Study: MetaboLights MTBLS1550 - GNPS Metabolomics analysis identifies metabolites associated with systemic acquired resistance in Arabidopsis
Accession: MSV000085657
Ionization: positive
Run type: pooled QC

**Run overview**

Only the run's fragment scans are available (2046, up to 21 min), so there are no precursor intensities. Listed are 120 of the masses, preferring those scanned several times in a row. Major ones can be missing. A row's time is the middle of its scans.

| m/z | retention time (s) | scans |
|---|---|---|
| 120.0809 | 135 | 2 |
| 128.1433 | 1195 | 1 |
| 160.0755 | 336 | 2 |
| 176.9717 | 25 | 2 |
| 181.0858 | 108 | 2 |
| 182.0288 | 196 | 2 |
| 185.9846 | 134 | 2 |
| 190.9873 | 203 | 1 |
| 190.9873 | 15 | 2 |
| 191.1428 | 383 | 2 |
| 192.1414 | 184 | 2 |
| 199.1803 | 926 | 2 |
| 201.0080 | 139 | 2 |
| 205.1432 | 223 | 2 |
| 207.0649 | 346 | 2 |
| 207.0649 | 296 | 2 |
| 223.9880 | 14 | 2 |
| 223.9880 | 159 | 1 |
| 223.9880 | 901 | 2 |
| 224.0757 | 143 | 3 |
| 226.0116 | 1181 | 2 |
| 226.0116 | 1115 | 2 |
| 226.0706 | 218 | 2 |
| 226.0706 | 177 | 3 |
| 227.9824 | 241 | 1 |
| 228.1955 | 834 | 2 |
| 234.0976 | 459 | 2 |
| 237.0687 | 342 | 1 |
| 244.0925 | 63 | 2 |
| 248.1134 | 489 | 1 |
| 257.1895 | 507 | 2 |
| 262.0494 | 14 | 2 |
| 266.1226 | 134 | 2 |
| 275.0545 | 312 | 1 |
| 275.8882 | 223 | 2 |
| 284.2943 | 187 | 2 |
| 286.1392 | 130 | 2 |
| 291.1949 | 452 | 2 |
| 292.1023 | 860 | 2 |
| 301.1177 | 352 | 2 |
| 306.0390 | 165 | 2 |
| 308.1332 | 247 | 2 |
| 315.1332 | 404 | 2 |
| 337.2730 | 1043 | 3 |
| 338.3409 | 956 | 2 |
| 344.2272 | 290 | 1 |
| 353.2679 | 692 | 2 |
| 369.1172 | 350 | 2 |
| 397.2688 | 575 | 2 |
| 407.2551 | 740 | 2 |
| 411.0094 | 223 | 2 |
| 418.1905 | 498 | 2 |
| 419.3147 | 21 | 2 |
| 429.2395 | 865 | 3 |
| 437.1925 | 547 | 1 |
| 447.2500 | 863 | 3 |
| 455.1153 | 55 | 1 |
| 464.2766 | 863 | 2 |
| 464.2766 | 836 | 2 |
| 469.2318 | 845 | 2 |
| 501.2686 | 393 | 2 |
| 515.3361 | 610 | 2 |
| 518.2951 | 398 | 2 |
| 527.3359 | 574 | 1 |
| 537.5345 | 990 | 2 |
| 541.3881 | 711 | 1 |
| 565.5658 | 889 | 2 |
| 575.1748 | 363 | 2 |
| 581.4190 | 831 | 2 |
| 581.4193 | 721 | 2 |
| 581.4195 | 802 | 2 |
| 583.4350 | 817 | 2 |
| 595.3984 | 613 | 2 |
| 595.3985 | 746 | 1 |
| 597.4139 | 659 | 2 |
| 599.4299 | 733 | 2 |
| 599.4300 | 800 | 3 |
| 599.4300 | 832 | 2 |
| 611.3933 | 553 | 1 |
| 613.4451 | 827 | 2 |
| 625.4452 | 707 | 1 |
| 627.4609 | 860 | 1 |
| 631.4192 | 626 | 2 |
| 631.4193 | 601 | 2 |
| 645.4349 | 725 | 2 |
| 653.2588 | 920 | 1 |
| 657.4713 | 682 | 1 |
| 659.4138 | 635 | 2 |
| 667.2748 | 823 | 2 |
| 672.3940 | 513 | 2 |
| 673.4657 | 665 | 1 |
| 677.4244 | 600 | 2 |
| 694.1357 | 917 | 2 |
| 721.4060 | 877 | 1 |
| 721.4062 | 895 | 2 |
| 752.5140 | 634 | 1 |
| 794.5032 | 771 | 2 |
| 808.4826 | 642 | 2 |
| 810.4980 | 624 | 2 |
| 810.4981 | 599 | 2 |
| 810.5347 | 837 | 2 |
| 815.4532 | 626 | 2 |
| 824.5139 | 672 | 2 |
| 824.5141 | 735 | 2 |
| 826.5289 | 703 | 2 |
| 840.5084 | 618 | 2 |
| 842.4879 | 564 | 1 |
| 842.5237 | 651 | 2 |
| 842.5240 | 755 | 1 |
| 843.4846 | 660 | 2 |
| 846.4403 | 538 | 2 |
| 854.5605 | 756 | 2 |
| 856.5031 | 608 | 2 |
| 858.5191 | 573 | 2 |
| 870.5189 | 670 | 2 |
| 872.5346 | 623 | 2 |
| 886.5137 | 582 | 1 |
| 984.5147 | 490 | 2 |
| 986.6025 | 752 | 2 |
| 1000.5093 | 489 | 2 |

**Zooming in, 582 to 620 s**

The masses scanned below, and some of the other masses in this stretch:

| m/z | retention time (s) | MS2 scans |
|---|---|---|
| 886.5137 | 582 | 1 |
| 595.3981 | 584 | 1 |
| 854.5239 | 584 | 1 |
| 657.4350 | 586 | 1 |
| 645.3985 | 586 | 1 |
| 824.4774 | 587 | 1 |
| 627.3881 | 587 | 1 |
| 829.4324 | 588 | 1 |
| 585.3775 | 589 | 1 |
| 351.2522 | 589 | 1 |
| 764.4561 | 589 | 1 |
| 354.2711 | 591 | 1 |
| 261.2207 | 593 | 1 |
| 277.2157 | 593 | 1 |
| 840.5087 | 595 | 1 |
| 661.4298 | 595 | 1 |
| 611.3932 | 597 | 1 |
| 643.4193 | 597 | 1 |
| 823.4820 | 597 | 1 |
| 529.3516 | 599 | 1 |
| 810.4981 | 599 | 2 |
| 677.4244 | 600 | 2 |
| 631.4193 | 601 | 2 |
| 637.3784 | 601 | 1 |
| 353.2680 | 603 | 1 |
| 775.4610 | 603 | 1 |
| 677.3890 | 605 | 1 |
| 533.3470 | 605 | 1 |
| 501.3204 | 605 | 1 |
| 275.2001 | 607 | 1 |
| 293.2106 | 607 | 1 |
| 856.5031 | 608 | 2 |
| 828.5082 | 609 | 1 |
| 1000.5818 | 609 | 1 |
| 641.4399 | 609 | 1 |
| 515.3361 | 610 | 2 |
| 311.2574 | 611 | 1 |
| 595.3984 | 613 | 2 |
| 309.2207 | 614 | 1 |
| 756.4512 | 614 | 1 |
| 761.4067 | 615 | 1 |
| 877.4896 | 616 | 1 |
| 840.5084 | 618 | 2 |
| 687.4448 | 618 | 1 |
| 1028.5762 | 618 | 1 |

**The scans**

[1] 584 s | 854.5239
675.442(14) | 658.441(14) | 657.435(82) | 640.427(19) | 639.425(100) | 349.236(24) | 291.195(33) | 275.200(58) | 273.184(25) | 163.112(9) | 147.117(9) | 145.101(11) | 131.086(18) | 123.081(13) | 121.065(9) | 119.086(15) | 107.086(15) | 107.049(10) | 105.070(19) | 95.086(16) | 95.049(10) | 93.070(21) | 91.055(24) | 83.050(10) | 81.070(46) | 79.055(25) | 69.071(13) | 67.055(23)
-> Small ions: 163.112 C11H15O+, 147.117 C11H15+, 131.086 C10H11+, 123.081 C8H11O+, 121.065 C8H9O+, 119.086 C9H11+, 107.086 C8H11+, 107.049 C7H7O+, 105.070 C8H9+, 95.086 C7H11+, 95.049 C6H7O+, 93.070 C7H9+, 91.055 C7H7+, 83.050 C5H7O+, 81.070 C6H9+, 79.055 C6H7+, 69.071 C5H9+, 67.055 C5H7+. No confident formula. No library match.

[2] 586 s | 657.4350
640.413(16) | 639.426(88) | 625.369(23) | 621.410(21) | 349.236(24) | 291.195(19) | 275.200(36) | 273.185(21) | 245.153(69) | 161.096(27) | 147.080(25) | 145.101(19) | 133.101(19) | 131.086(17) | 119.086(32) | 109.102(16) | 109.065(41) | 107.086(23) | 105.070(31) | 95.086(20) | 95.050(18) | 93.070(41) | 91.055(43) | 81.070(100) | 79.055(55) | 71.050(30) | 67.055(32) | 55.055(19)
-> Composition C39H61O8+; not identified further. (p = 0.93).
Peak formulas, by exact mass:
m/z 639.426 C39H59O7+ loss of H2O
m/z 291.195 C18H27O3+
m/z 275.200 C18H27O2+
m/z 273.185 C18H25O2+
m/z 245.153 C16H21O2+
m/z 161.096 C11H13O+
m/z 147.080 C10H11O+
m/z 145.101 C11H13+
m/z 133.101 C10H13+
m/z 131.086 C10H11+
m/z 119.086 C9H11+
m/z 109.102 C8H13+
m/z 109.065 C7H9O+
m/z 107.086 C8H11+
m/z 105.070 C8H9+
m/z 95.086 C7H11+
m/z 95.050 C6H7O+
m/z 93.070 C7H9+
m/z 91.055 C7H7+
m/z 81.070 C6H9+
m/z 79.055 C6H7+
m/z 71.050 C4H7O+
m/z 67.055 C5H7+
m/z 55.055 C4H7+

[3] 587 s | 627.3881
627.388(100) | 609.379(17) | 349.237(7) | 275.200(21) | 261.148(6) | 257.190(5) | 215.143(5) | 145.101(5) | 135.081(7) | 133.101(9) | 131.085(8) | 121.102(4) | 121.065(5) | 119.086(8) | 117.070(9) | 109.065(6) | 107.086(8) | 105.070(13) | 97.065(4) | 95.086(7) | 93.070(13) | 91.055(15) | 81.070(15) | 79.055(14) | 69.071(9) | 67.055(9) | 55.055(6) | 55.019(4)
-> Composition C37H55O8+; not identified further. Another ion of the same compound would help confirm this. (p = 0.93).
Peak formulas, by exact mass:
m/z 627.388 precursor
m/z 609.379 C37H53O7+ loss of H2O
m/z 275.200 C18H27O2+
m/z 261.148 C16H21O3+
m/z 257.190 C18H25O+
m/z 215.143 C15H19O+
m/z 145.101 C11H13+
m/z 135.081 C9H11O+
m/z 133.101 C10H13+
m/z 131.085 C10H11+
m/z 121.102 C9H13+
m/z 121.065 C8H9O+
m/z 119.086 C9H11+
m/z 117.070 C9H9+
m/z 109.065 C7H9O+
m/z 107.086 C8H11+
m/z 105.070 C8H9+
m/z 97.065 C6H9O+
m/z 95.086 C7H11+
m/z 93.070 C7H9+
m/z 91.055 C7H7+
m/z 81.070 C6H9+
m/z 79.055 C6H7+
m/z 69.071 C5H9+
m/z 67.055 C5H7+
m/z 55.055 C4H7+
m/z 55.019 C3H3O+

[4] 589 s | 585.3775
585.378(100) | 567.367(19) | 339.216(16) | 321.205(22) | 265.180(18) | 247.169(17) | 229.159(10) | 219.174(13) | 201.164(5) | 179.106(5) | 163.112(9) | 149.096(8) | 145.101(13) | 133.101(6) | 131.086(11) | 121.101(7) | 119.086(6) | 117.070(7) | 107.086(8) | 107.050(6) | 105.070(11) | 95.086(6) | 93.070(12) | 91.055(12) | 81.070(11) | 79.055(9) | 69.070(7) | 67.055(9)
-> Composition C35H53O7+; not identified further. (p = 0.93).
Peak formulas, by exact mass:
m/z 585.378 precursor
m/z 339.216 C19H31O5+
m/z 265.180 C16H25O3+
m/z 247.169 C16H23O2+
m/z 229.159 C16H21O+
m/z 219.174 C15H23O+
m/z 201.164 C15H21+
m/z 179.106 C11H15O2+
m/z 163.112 C11H15O+
m/z 149.096 C10H13O+
m/z 145.101 C11H13+
m/z 133.101 C10H13+
m/z 131.086 C10H11+
m/z 121.101 C9H13+
m/z 119.086 C9H11+
m/z 117.070 C9H9+
m/z 107.086 C8H11+
m/z 107.050 C7H7O+
m/z 105.070 C8H9+
m/z 95.086 C7H11+
m/z 93.070 C7H9+
m/z 91.055 C7H7+
m/z 81.070 C6H9+
m/z 79.055 C6H7+
m/z 69.070 C5H9+
m/z 67.055 C5H7+

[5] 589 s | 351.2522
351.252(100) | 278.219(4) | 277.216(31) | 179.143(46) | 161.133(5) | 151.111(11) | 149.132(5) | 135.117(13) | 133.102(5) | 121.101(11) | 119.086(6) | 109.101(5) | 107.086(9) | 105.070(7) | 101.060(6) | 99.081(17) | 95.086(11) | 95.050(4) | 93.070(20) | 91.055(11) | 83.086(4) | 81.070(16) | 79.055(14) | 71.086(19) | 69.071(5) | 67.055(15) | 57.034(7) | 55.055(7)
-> Composition C21H35O4+; not identified further. (p = 1.00).
Peak formulas, by exact mass:
m/z 351.252 precursor
m/z 277.216 C18H29O2+ loss of C3H6O2
m/z 179.143 C12H19O+
m/z 161.133 C12H17+
m/z 151.111 C10H15O+
m/z 149.132 C11H17+
m/z 135.117 C10H15+
m/z 133.102 C10H13+
m/z 121.101 C9H13+
m/z 119.086 C9H11+
m/z 109.101 C8H13+
m/z 107.086 C8H11+
m/z 105.070 C8H9+
m/z 101.060 C5H9O2+
m/z 99.081 C6H11O+
m/z 95.086 C7H11+
m/z 95.050 C6H7O+
m/z 93.070 C7H9+
m/z 91.055 C7H7+
m/z 83.086 C6H11+
m/z 81.070 C6H9+
m/z 79.055 C6H7+
m/z 71.086 C5H11+
m/z 69.071 C5H9+
m/z 67.055 C5H7+
m/z 57.034 C3H5O+
m/z 55.055 C4H7+

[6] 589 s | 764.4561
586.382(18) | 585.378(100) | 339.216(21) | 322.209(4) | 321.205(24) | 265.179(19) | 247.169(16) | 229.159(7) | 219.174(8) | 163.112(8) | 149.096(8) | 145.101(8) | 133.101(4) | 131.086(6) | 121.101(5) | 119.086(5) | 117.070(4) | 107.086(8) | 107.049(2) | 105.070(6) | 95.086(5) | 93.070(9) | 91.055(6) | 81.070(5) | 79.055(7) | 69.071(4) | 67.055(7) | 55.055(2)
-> C41H66NO12+; most likely C41H62O12 as [M+NH4]+. No structure assigned. (p = 0.77).
Structure candidates for C41H62O12 [M+NH4]+, most likely first:
CCC=CCC1C(=O)C=CC1CCCCCC(=O)OCC(COC1OC(CO)C(O)C(O)C1O)OC(=O)CCCCCC1C=CC(=O)C1CC=CCC (in silico), p=0.12
not listed, p=0.88
Peak formulas, by exact mass:
m/z 585.378 C35H53O7+
m/z 265.179 C16H25O3+
m/z 229.159 C16H21O+
m/z 219.174 C15H23O+
m/z 163.112 C11H15O+
m/z 149.096 C10H13O+
m/z 145.101 C11H13+
m/z 133.101 C10H13+
m/z 131.086 C10H11+
m/z 121.101 C9H13+
m/z 119.086 C9H11+
m/z 107.086 C8H11+
m/z 105.070 C8H9+
m/z 95.086 C7H11+
m/z 93.070 C7H9+
m/z 91.055 C7H7+
m/z 81.070 C6H9+
m/z 79.055 C6H7+
m/z 67.055 C5H7+

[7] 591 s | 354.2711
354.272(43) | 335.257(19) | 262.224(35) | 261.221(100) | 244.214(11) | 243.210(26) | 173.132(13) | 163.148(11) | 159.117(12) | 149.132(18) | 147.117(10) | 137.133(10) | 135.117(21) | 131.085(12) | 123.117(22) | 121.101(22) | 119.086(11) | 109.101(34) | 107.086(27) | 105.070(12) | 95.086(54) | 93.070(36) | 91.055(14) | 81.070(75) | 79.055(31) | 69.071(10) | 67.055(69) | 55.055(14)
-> Small ions: 147.117 C11H15+, 137.133 C10H17+, 135.117 C10H15+, 131.085 C10H11+, 123.117 C9H15+, 121.101 C9H13+, 119.086 C9H11+, 109.101 C8H13+, 107.086 C8H11+, 105.070 C8H9+, 95.086 C7H11+, 93.070 C7H9+, 91.055 C7H7+, 81.070 C6H9+, 79.055 C6H7+, 69.071 C5H9+. No confident formula. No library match.

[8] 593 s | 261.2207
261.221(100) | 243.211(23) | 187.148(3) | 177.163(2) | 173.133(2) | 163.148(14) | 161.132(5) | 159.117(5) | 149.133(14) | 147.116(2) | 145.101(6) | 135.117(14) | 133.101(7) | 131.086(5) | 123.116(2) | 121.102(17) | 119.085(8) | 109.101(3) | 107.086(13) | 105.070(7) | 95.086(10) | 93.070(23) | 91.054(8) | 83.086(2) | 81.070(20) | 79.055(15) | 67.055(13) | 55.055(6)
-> Composition C18H29O+; not identified further. (p = 1.00).
Peak formulas, by exact mass:
m/z 261.221 precursor
m/z 243.211 C18H27+ loss of H2O
m/z 187.148 C14H19+ loss of C4H10O
m/z 177.163 C13H21+ loss of C5H8O
m/z 173.133 C13H17+ loss of C5H12O
m/z 163.148 C12H19+ loss of C6H10O
m/z 161.132 C12H17+
m/z 159.117 C12H15+
m/z 149.133 C11H17+
m/z 147.116 C11H15+
m/z 145.101 C11H13+
m/z 135.117 C10H15+
m/z 133.101 C10H13+
m/z 131.086 C10H11+
m/z 123.116 C9H15+
m/z 121.102 C9H13+
m/z 119.085 C9H11+
m/z 109.101 C8H13+
m/z 107.086 C8H11+
m/z 105.070 C8H9+
m/z 95.086 C7H11+
m/z 93.070 C7H9+
m/z 91.054 C7H7+
m/z 83.086 C6H11+
m/z 81.070 C6H9+
m/z 79.055 C6H7+
m/z 67.055 C5H7+
m/z 55.055 C4H7+

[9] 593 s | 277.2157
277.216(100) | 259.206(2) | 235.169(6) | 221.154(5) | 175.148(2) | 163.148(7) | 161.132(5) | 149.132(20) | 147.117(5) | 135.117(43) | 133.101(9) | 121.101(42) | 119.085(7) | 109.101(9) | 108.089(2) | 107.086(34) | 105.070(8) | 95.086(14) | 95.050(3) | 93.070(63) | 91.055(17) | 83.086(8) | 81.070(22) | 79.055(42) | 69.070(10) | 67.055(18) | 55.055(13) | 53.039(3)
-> Composition C18H29O2+; not identified further. (p = 1.00). Likely class: Fatty Acyls.
Peak formulas, by exact mass:
m/z 277.216 precursor
m/z 221.154 C14H21O2+ loss of C4H8
m/z 163.148 C12H19+
m/z 161.132 C12H17+
m/z 149.132 C11H17+
m/z 147.117 C11H15+
m/z 135.117 C10H15+
m/z 133.101 C10H13+
m/z 121.101 C9H13+
m/z 119.085 C9H11+
m/z 109.101 C8H13+
m/z 107.086 C8H11+
m/z 105.070 C8H9+
m/z 95.086 C7H11+
m/z 95.050 C6H7O+
m/z 93.070 C7H9+
m/z 91.055 C7H7+
m/z 83.086 C6H11+
m/z 81.070 C6H9+
m/z 79.055 C6H7+
m/z 69.070 C5H9+
m/z 67.055 C5H7+
m/z 55.055 C4H7+
m/z 53.039 C4H5+

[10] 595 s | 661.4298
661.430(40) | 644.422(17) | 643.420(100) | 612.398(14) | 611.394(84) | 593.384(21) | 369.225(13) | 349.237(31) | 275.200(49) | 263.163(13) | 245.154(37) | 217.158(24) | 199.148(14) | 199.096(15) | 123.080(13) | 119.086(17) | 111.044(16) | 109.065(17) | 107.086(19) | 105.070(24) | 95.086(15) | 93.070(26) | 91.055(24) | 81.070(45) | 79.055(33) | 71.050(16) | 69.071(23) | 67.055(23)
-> Composition C38H61O9+; not identified further. (p = 0.93).
Structure candidates for C38H60O9 [M+H]+, most likely first:
Saccharolidin A, CCCCCC1OCOC2(C)C=C(C)C=CC(=O)OC(C(C)C(O)C(C)C(=O)C=CC(C)C(C)O)C(OC)C=CC=C(C)CC1C2O, p=0.11
not listed, p=0.89
Peak formulas, by exact mass:
m/z 661.430 precursor
m/z 643.420 C38H59O8+ loss of H2O
m/z 611.394 C37H55O7+
m/z 593.384 C37H53O6+
m/z 275.200 C18H27O2+
m/z 245.154 C16H21O2+
m/z 217.158 C15H21O+
m/z 199.148 C15H19+
m/z 199.096 C10H15O4+
m/z 123.080 C8H11O+
m/z 119.086 C9H11+
m/z 111.044 C6H7O2+
m/z 109.065 C7H9O+
m/z 107.086 C8H11+
m/z 105.070 C8H9+
m/z 95.086 C7H11+
m/z 93.070 C7H9+
m/z 91.055 C7H7+
m/z 81.070 C6H9+
m/z 79.055 C6H7+
m/z 71.050 C4H7O+
m/z 69.071 C5H9+
m/z 67.055 C5H7+

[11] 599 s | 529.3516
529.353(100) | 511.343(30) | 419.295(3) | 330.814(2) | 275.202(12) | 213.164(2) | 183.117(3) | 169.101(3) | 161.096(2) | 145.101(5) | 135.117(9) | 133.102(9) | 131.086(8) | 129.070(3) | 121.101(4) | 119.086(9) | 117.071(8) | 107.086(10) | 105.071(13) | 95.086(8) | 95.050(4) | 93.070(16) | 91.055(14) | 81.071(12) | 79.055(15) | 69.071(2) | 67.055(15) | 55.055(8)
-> Composition C32H49O6+; not identified further. (p = 0.98).
Peak formulas, by exact mass:
m/z 529.353 precursor
m/z 511.343 C32H47O5+ loss of H2O
m/z 419.295 C29H39O2+
m/z 275.202 C18H27O2+
m/z 213.164 C16H21+
m/z 183.117 C14H15+
m/z 169.101 C13H13+
m/z 161.096 C11H13O+
m/z 145.101 C11H13+
m/z 135.117 C10H15+
m/z 133.102 C10H13+
m/z 131.086 C10H11+
m/z 129.070 C10H9+
m/z 121.101 C9H13+
m/z 119.086 C9H11+
m/z 117.071 C9H9+
m/z 107.086 C8H11+
m/z 105.071 C8H9+
m/z 95.086 C7H11+
m/z 95.050 C6H7O+
m/z 93.070 C7H9+
m/z 91.055 C7H7+
m/z 81.071 C6H9+
m/z 79.055 C6H7+
m/z 69.071 C5H9+
m/z 67.055 C5H7+
m/z 55.055 C4H7+

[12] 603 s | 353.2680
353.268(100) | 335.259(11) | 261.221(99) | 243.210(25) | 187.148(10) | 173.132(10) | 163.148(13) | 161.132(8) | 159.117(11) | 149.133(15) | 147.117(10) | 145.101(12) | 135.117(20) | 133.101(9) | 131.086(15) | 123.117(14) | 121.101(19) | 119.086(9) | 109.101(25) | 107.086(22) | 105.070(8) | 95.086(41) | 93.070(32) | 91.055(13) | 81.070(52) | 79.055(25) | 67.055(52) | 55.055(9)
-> Composition C21H37O4+; not identified further. (p = 1.00). Likely class: Fatty Acyls.
Peak formulas, by exact mass:
m/z 353.268 precursor
m/z 335.259 C21H35O3+ loss of H2O
m/z 261.221 C18H29O+ loss of C3H8O3
m/z 243.210 C18H27+
m/z 187.148 C14H19+
m/z 173.132 C13H17+
m/z 163.148 C12H19+
m/z 161.132 C12H17+
m/z 159.117 C12H15+
m/z 149.133 C11H17+
m/z 147.117 C11H15+
m/z 145.101 C11H13+
m/z 135.117 C10H15+
m/z 133.101 C10H13+
m/z 131.086 C10H11+
m/z 123.117 C9H15+
m/z 121.101 C9H13+
m/z 119.086 C9H11+
m/z 109.101 C8H13+
m/z 107.086 C8H11+
m/z 105.070 C8H9+
m/z 95.086 C7H11+
m/z 93.070 C7H9+
m/z 91.055 C7H7+
m/z 81.070 C6H9+
m/z 79.055 C6H7+
m/z 67.055 C5H7+
m/z 55.055 C4H7+

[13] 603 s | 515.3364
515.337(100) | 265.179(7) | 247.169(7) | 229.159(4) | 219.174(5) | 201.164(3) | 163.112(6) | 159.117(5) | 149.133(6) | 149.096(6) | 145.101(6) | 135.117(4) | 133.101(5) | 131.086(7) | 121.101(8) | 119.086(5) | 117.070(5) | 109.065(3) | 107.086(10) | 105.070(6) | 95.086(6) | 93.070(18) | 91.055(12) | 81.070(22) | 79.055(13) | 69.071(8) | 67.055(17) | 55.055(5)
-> Best ion formula, uncertain: C31H47O6+. (p = 0.77).
Peak formulas, by exact mass:
m/z 515.337 precursor
m/z 247.169 C16H23O2+
m/z 229.159 C16H21O+
m/z 219.174 C15H23O+
m/z 201.164 C15H21+
m/z 163.112 C11H15O+
m/z 159.117 C12H15+
m/z 149.133 C11H17+
m/z 149.096 C10H13O+
m/z 145.101 C11H13+
m/z 135.117 C10H15+
m/z 133.101 C10H13+
m/z 131.086 C10H11+
m/z 121.101 C9H13+
m/z 119.086 C9H11+
m/z 117.070 C9H9+
m/z 109.065 C7H9O+
m/z 107.086 C8H11+
m/z 105.070 C8H9+
m/z 95.086 C7H11+
m/z 93.070 C7H9+
m/z 91.055 C7H7+
m/z 81.070 C6H9+
m/z 79.055 C6H7+
m/z 69.071 C5H9+
m/z 67.055 C5H7+
m/z 55.055 C4H7+

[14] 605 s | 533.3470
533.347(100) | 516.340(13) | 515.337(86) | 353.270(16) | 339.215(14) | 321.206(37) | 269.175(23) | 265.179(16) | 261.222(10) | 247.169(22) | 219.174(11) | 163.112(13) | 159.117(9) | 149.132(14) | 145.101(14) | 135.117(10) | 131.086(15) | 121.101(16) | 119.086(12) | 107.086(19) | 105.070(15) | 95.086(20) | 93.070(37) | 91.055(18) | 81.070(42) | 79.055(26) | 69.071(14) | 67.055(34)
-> Best ion formula, uncertain: C31H49O7+. Another ion of the same compound would help confirm this. (p = 0.72).
Peak formulas, by exact mass:
m/z 533.347 precursor
m/z 515.337 C31H47O6+ loss of H2O
m/z 353.270 C21H37O4+
m/z 321.206 C19H29O4+
m/z 269.175 C15H25O4+
m/z 261.222 C18H29O+
m/z 247.169 C16H23O2+
m/z 219.174 C15H23O+
m/z 163.112 C11H15O+
m/z 159.117 C12H15+
m/z 149.132 C11H17+
m/z 145.101 C11H13+
m/z 135.117 C10H15+
m/z 131.086 C10H11+
m/z 121.101 C9H13+
m/z 119.086 C9H11+
m/z 107.086 C8H11+
m/z 105.070 C8H9+
m/z 95.086 C7H11+
m/z 93.070 C7H9+
m/z 91.055 C7H7+
m/z 81.070 C6H9+
m/z 79.055 C6H7+
m/z 69.071 C5H9+
m/z 67.055 C5H7+

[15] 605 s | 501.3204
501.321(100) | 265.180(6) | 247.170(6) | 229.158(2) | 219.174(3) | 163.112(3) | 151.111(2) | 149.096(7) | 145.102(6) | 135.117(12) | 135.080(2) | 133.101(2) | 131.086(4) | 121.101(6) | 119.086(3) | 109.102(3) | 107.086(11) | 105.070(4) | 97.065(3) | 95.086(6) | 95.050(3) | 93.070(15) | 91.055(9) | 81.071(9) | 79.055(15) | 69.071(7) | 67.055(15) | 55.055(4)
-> Composition C30H45O6+; not identified further. (p = 0.98).
Peak formulas, by exact mass:
m/z 501.321 precursor
m/z 265.180 C16H25O3+
m/z 247.170 C16H23O2+
m/z 229.158 C16H21O+
m/z 219.174 C15H23O+
m/z 163.112 C11H15O+
m/z 151.111 C10H15O+
m/z 149.096 C10H13O+
m/z 145.102 C11H13+
m/z 135.117 C10H15+
m/z 135.080 C9H11O+
m/z 133.101 C10H13+
m/z 131.086 C10H11+
m/z 121.101 C9H13+
m/z 119.086 C9H11+
m/z 109.102 C8H13+
m/z 107.086 C8H11+
m/z 105.070 C8H9+
m/z 97.065 C6H9O+
m/z 95.086 C7H11+
m/z 95.050 C6H7O+
m/z 93.070 C7H9+
m/z 91.055 C7H7+
m/z 81.071 C6H9+
m/z 79.055 C6H7+
m/z 69.071 C5H9+
m/z 67.055 C5H7+
m/z 55.055 C4H7+

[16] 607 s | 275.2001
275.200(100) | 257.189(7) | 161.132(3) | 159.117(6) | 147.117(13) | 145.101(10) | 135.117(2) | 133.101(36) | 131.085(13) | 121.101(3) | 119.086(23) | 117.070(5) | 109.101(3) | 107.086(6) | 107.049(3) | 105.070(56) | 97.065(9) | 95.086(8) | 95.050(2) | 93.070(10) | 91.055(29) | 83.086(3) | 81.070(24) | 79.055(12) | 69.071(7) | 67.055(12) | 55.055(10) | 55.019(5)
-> Composition C18H27O2+; not identified further. (p = 1.00). Likely class: Fatty Acyls. May be an in-source fragment.
Peak formulas, by exact mass:
m/z 275.200 precursor
m/z 161.132 C12H17+
m/z 159.117 C12H15+
m/z 147.117 C11H15+
m/z 145.101 C11H13+
m/z 135.117 C10H15+
m/z 133.101 C10H13+
m/z 131.085 C10H11+
m/z 121.101 C9H13+
m/z 119.086 C9H11+
m/z 117.070 C9H9+
m/z 109.101 C8H13+
m/z 107.086 C8H11+
m/z 107.049 C7H7O+
m/z 105.070 C8H9+
m/z 97.065 C6H9O+
m/z 95.086 C7H11+
m/z 93.070 C7H9+
m/z 91.055 C7H7+
m/z 83.086 C6H11+
m/z 81.070 C6H9+
m/z 79.055 C6H7+
m/z 69.071 C5H9+
m/z 67.055 C5H7+
m/z 55.055 C4H7+
m/z 55.019 C3H3O+

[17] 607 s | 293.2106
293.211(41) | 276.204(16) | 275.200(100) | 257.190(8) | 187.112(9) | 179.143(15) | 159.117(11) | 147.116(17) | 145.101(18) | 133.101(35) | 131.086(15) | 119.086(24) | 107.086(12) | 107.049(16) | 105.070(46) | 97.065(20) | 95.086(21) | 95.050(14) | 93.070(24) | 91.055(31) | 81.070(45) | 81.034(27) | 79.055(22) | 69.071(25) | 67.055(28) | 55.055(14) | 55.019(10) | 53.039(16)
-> Composition C18H29O3+; not identified further. (p = 1.00).
Peak formulas, by exact mass:
m/z 293.211 precursor
m/z 275.200 C18H27O2+ loss of H2O
m/z 257.190 C18H25O+ loss of 2 H2O
m/z 179.143 C12H19O+
m/z 159.117 C12H15+
m/z 147.116 C11H15+
m/z 145.101 C11H13+
m/z 133.101 C10H13+
m/z 131.086 C10H11+
m/z 119.086 C9H11+
m/z 107.086 C8H11+
m/z 107.049 C7H7O+
m/z 105.070 C8H9+
m/z 97.065 C6H9O+
m/z 95.086 C7H11+
m/z 95.050 C6H7O+
m/z 93.070 C7H9+
m/z 91.055 C7H7+
m/z 81.070 C6H9+
m/z 81.034 C5H5O+
m/z 79.055 C6H7+
m/z 69.071 C5H9+
m/z 67.055 C5H7+
m/z 55.055 C4H7+
m/z 55.019 C3H3O+
m/z 53.039 C4H5+

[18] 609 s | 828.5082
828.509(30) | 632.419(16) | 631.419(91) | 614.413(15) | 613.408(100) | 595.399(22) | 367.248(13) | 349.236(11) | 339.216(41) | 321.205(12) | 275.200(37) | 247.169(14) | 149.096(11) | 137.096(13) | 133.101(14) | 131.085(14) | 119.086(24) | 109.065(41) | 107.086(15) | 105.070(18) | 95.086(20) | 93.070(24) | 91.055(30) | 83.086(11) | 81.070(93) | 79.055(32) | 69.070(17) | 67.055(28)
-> Best ion formula, uncertain: C43H74NO14+. Another ion of the same compound would help confirm this. (p = 0.71).
Peak formulas, by exact mass:
m/z 828.509 precursor
m/z 367.248 C21H35O5+
m/z 275.200 C18H27O2+
m/z 149.096 C10H13O+
m/z 137.096 C9H13O+
m/z 133.101 C10H13+
m/z 131.085 C10H11+
m/z 119.086 C9H11+
m/z 109.065 C7H9O+
m/z 107.086 C8H11+
m/z 105.070 C8H9+
m/z 95.086 C7H11+
m/z 93.070 C7H9+
m/z 91.055 C7H7+
m/z 83.086 C6H11+
m/z 81.070 C6H9+
m/z 79.055 C6H7+
m/z 69.070 C5H9+
m/z 67.055 C5H7+

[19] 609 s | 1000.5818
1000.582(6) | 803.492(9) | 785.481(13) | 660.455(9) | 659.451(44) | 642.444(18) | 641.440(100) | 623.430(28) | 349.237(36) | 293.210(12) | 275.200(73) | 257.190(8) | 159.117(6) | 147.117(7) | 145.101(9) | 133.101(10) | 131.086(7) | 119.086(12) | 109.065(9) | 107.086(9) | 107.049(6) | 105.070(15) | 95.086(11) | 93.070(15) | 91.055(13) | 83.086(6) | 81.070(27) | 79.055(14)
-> Best ion formula, uncertain: C51H86NO18+. (p = 0.59).
Peak formulas, by exact mass:
m/z 1000.582 precursor
m/z 659.451 C39H63O8+
m/z 623.430 C39H59O6+
m/z 275.200 C18H27O2+
m/z 257.190 C18H25O+
m/z 159.117 C12H15+
m/z 147.117 C11H15+
m/z 145.101 C11H13+
m/z 133.101 C10H13+
m/z 131.086 C10H11+
m/z 119.086 C9H11+
m/z 109.065 C7H9O+
m/z 107.086 C8H11+
m/z 107.049 C7H7O+
m/z 105.070 C8H9+
m/z 95.086 C7H11+
m/z 93.070 C7H9+
m/z 91.055 C7H7+
m/z 83.086 C6H11+
m/z 81.070 C6H9+
m/z 79.055 C6H7+

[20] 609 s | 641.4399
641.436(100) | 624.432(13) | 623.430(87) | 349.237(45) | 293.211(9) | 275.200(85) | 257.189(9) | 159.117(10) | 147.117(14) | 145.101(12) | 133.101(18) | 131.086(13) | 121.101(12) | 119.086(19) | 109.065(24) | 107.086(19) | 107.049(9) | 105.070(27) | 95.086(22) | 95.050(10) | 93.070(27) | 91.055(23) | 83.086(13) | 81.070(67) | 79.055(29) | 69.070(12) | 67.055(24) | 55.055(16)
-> Neutral losses: H2O to 623.430. Small ions: 159.117 C12H15+, 147.117 C11H15+, 145.101 C11H13+, 133.101 C10H13+, 131.086 C10H11+, 121.101 C9H13+, 119.086 C9H11+, 109.065 C7H9O+, 107.086 C8H11+, 107.049 C7H7O+, 105.070 C8H9+, 95.086 C7H11+, 95.050 C6H7O+, 93.070 C7H9+, 91.055 C7H7+, 83.086 C6H11+, 81.070 C6H9+, 79.055 C6H7+, 69.070 C5H9+. No confident formula. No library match.

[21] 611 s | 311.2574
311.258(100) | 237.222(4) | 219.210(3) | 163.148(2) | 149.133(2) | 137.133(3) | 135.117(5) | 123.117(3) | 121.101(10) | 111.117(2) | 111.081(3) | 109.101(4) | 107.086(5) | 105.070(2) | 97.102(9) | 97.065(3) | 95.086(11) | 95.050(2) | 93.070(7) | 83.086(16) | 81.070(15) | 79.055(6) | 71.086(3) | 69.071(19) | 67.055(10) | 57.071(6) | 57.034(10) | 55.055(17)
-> Composition C19H35O3+; not identified further. (p = 1.00). Likely class: Glycerolipids.
Peak formulas, by exact mass:
m/z 311.258 precursor
m/z 237.222 C16H29O+ loss of C3H6O2
m/z 163.148 C12H19+
m/z 149.133 C11H17+
m/z 137.133 C10H17+
m/z 135.117 C10H15+
m/z 123.117 C9H15+
m/z 121.101 C9H13+
m/z 111.117 C8H15+
m/z 111.081 C7H11O+
m/z 109.101 C8H13+
m/z 107.086 C8H11+
m/z 105.070 C8H9+
m/z 97.102 C7H13+
m/z 97.065 C6H9O+
m/z 95.086 C7H11+
m/z 95.050 C6H7O+
m/z 93.070 C7H9+
m/z 83.086 C6H11+
m/z 81.070 C6H9+
m/z 79.055 C6H7+
m/z 71.086 C5H11+
m/z 69.071 C5H9+
m/z 67.055 C5H7+
m/z 57.071 C4H9+
m/z 57.034 C3H5O+
m/z 55.055 C4H7+

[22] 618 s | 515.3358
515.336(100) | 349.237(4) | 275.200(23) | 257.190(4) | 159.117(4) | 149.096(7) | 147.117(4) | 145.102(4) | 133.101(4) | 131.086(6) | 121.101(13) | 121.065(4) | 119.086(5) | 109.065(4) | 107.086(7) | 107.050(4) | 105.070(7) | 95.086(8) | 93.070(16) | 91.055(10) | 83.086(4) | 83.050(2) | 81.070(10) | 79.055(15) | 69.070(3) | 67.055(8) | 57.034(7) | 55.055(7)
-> Best ion formula, uncertain: C31H47O6+. (p = 0.77).
Peak formulas, by exact mass:
m/z 515.336 precursor
m/z 349.237 C21H33O4+
m/z 275.200 C18H27O2+
m/z 257.190 C18H25O+
m/z 159.117 C12H15+
m/z 149.096 C10H13O+
m/z 147.117 C11H15+
m/z 145.102 C11H13+
m/z 133.101 C10H13+
m/z 131.086 C10H11+
m/z 121.101 C9H13+
m/z 121.065 C8H9O+
m/z 119.086 C9H11+
m/z 109.065 C7H9O+
m/z 107.086 C8H11+
m/z 107.050 C7H7O+
m/z 105.070 C8H9+
m/z 95.086 C7H11+
m/z 93.070 C7H9+
m/z 91.055 C7H7+
m/z 83.086 C6H11+
m/z 83.050 C5H7O+
m/z 81.070 C6H9+
m/z 79.055 C6H7+
m/z 69.070 C5H9+
m/z 67.055 C5H7+
m/z 57.034 C3H5O+
m/z 55.055 C4H7+

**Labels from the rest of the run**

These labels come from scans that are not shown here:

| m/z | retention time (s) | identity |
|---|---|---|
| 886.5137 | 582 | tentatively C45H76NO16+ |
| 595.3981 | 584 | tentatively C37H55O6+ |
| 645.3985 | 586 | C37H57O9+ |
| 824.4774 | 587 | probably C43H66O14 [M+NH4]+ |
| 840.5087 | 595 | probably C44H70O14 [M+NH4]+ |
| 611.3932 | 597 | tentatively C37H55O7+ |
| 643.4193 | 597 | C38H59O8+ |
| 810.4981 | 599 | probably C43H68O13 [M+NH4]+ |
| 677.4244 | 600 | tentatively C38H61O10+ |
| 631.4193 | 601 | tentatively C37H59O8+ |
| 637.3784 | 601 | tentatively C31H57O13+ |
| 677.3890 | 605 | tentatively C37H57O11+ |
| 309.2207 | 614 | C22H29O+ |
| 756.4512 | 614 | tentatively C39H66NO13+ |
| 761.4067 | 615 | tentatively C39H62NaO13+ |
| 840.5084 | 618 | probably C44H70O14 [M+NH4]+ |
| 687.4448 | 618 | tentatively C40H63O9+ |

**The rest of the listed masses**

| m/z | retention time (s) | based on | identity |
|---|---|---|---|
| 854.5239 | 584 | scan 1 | no label |
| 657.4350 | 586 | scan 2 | C39H61O8+ |
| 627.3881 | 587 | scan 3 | probably C37H55O8+ |
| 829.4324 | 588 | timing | probably [M+Na]+ of the molecule that gives 824.4774 (C43H66O14) |
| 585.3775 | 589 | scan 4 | C35H53O7+ |
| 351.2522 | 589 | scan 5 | C21H35O4+ |
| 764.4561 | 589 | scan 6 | probably C41H62O12 [M+NH4]+ |
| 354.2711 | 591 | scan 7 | no label |
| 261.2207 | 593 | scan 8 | C18H29O+ |
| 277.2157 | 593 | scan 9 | C18H29O2+ |
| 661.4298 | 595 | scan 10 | C38H61O9+ |
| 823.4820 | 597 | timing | probably [M+H]+ of the molecule that gives 840.5087 (C44H70O14) |
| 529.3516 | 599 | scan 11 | C32H49O6+ |
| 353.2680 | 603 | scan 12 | C21H37O4+ |
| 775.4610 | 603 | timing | probably [M+H-H2O]+ of the molecule that gives 810.4981 (C43H68O13) |
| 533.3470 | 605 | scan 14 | tentatively C31H49O7+ |
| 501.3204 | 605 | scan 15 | C30H45O6+ |
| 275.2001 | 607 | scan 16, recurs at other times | C18H27O2+ (perhaps background, or a peak's tail) |
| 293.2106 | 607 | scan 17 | C18H29O3+ |
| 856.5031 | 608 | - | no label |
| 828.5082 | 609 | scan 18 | tentatively C43H74NO14+ |
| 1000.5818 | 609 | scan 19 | tentatively C51H86NO18+ |
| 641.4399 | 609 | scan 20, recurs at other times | no label (perhaps background, or a peak's tail) |
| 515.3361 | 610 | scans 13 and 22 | tentatively C31H47O6+ |
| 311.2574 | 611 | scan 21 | C19H35O3+ |
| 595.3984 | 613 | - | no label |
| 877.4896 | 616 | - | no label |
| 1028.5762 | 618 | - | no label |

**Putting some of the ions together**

- At 587 s, 2 masses probably come from one molecule, C43H66O14: 824.4774 [M+NH4]+ and 829.4324 [M+Na]+.
- At 595 s, 2 masses probably come from one molecule, C44H70O14: 840.5087 [M+NH4]+ and 823.4820 [M+H]+.
- At 599 s, 2 masses probably come from one molecule, C43H68O13: 810.4981 [M+NH4]+ and 775.4610 [M+H-H2O]+.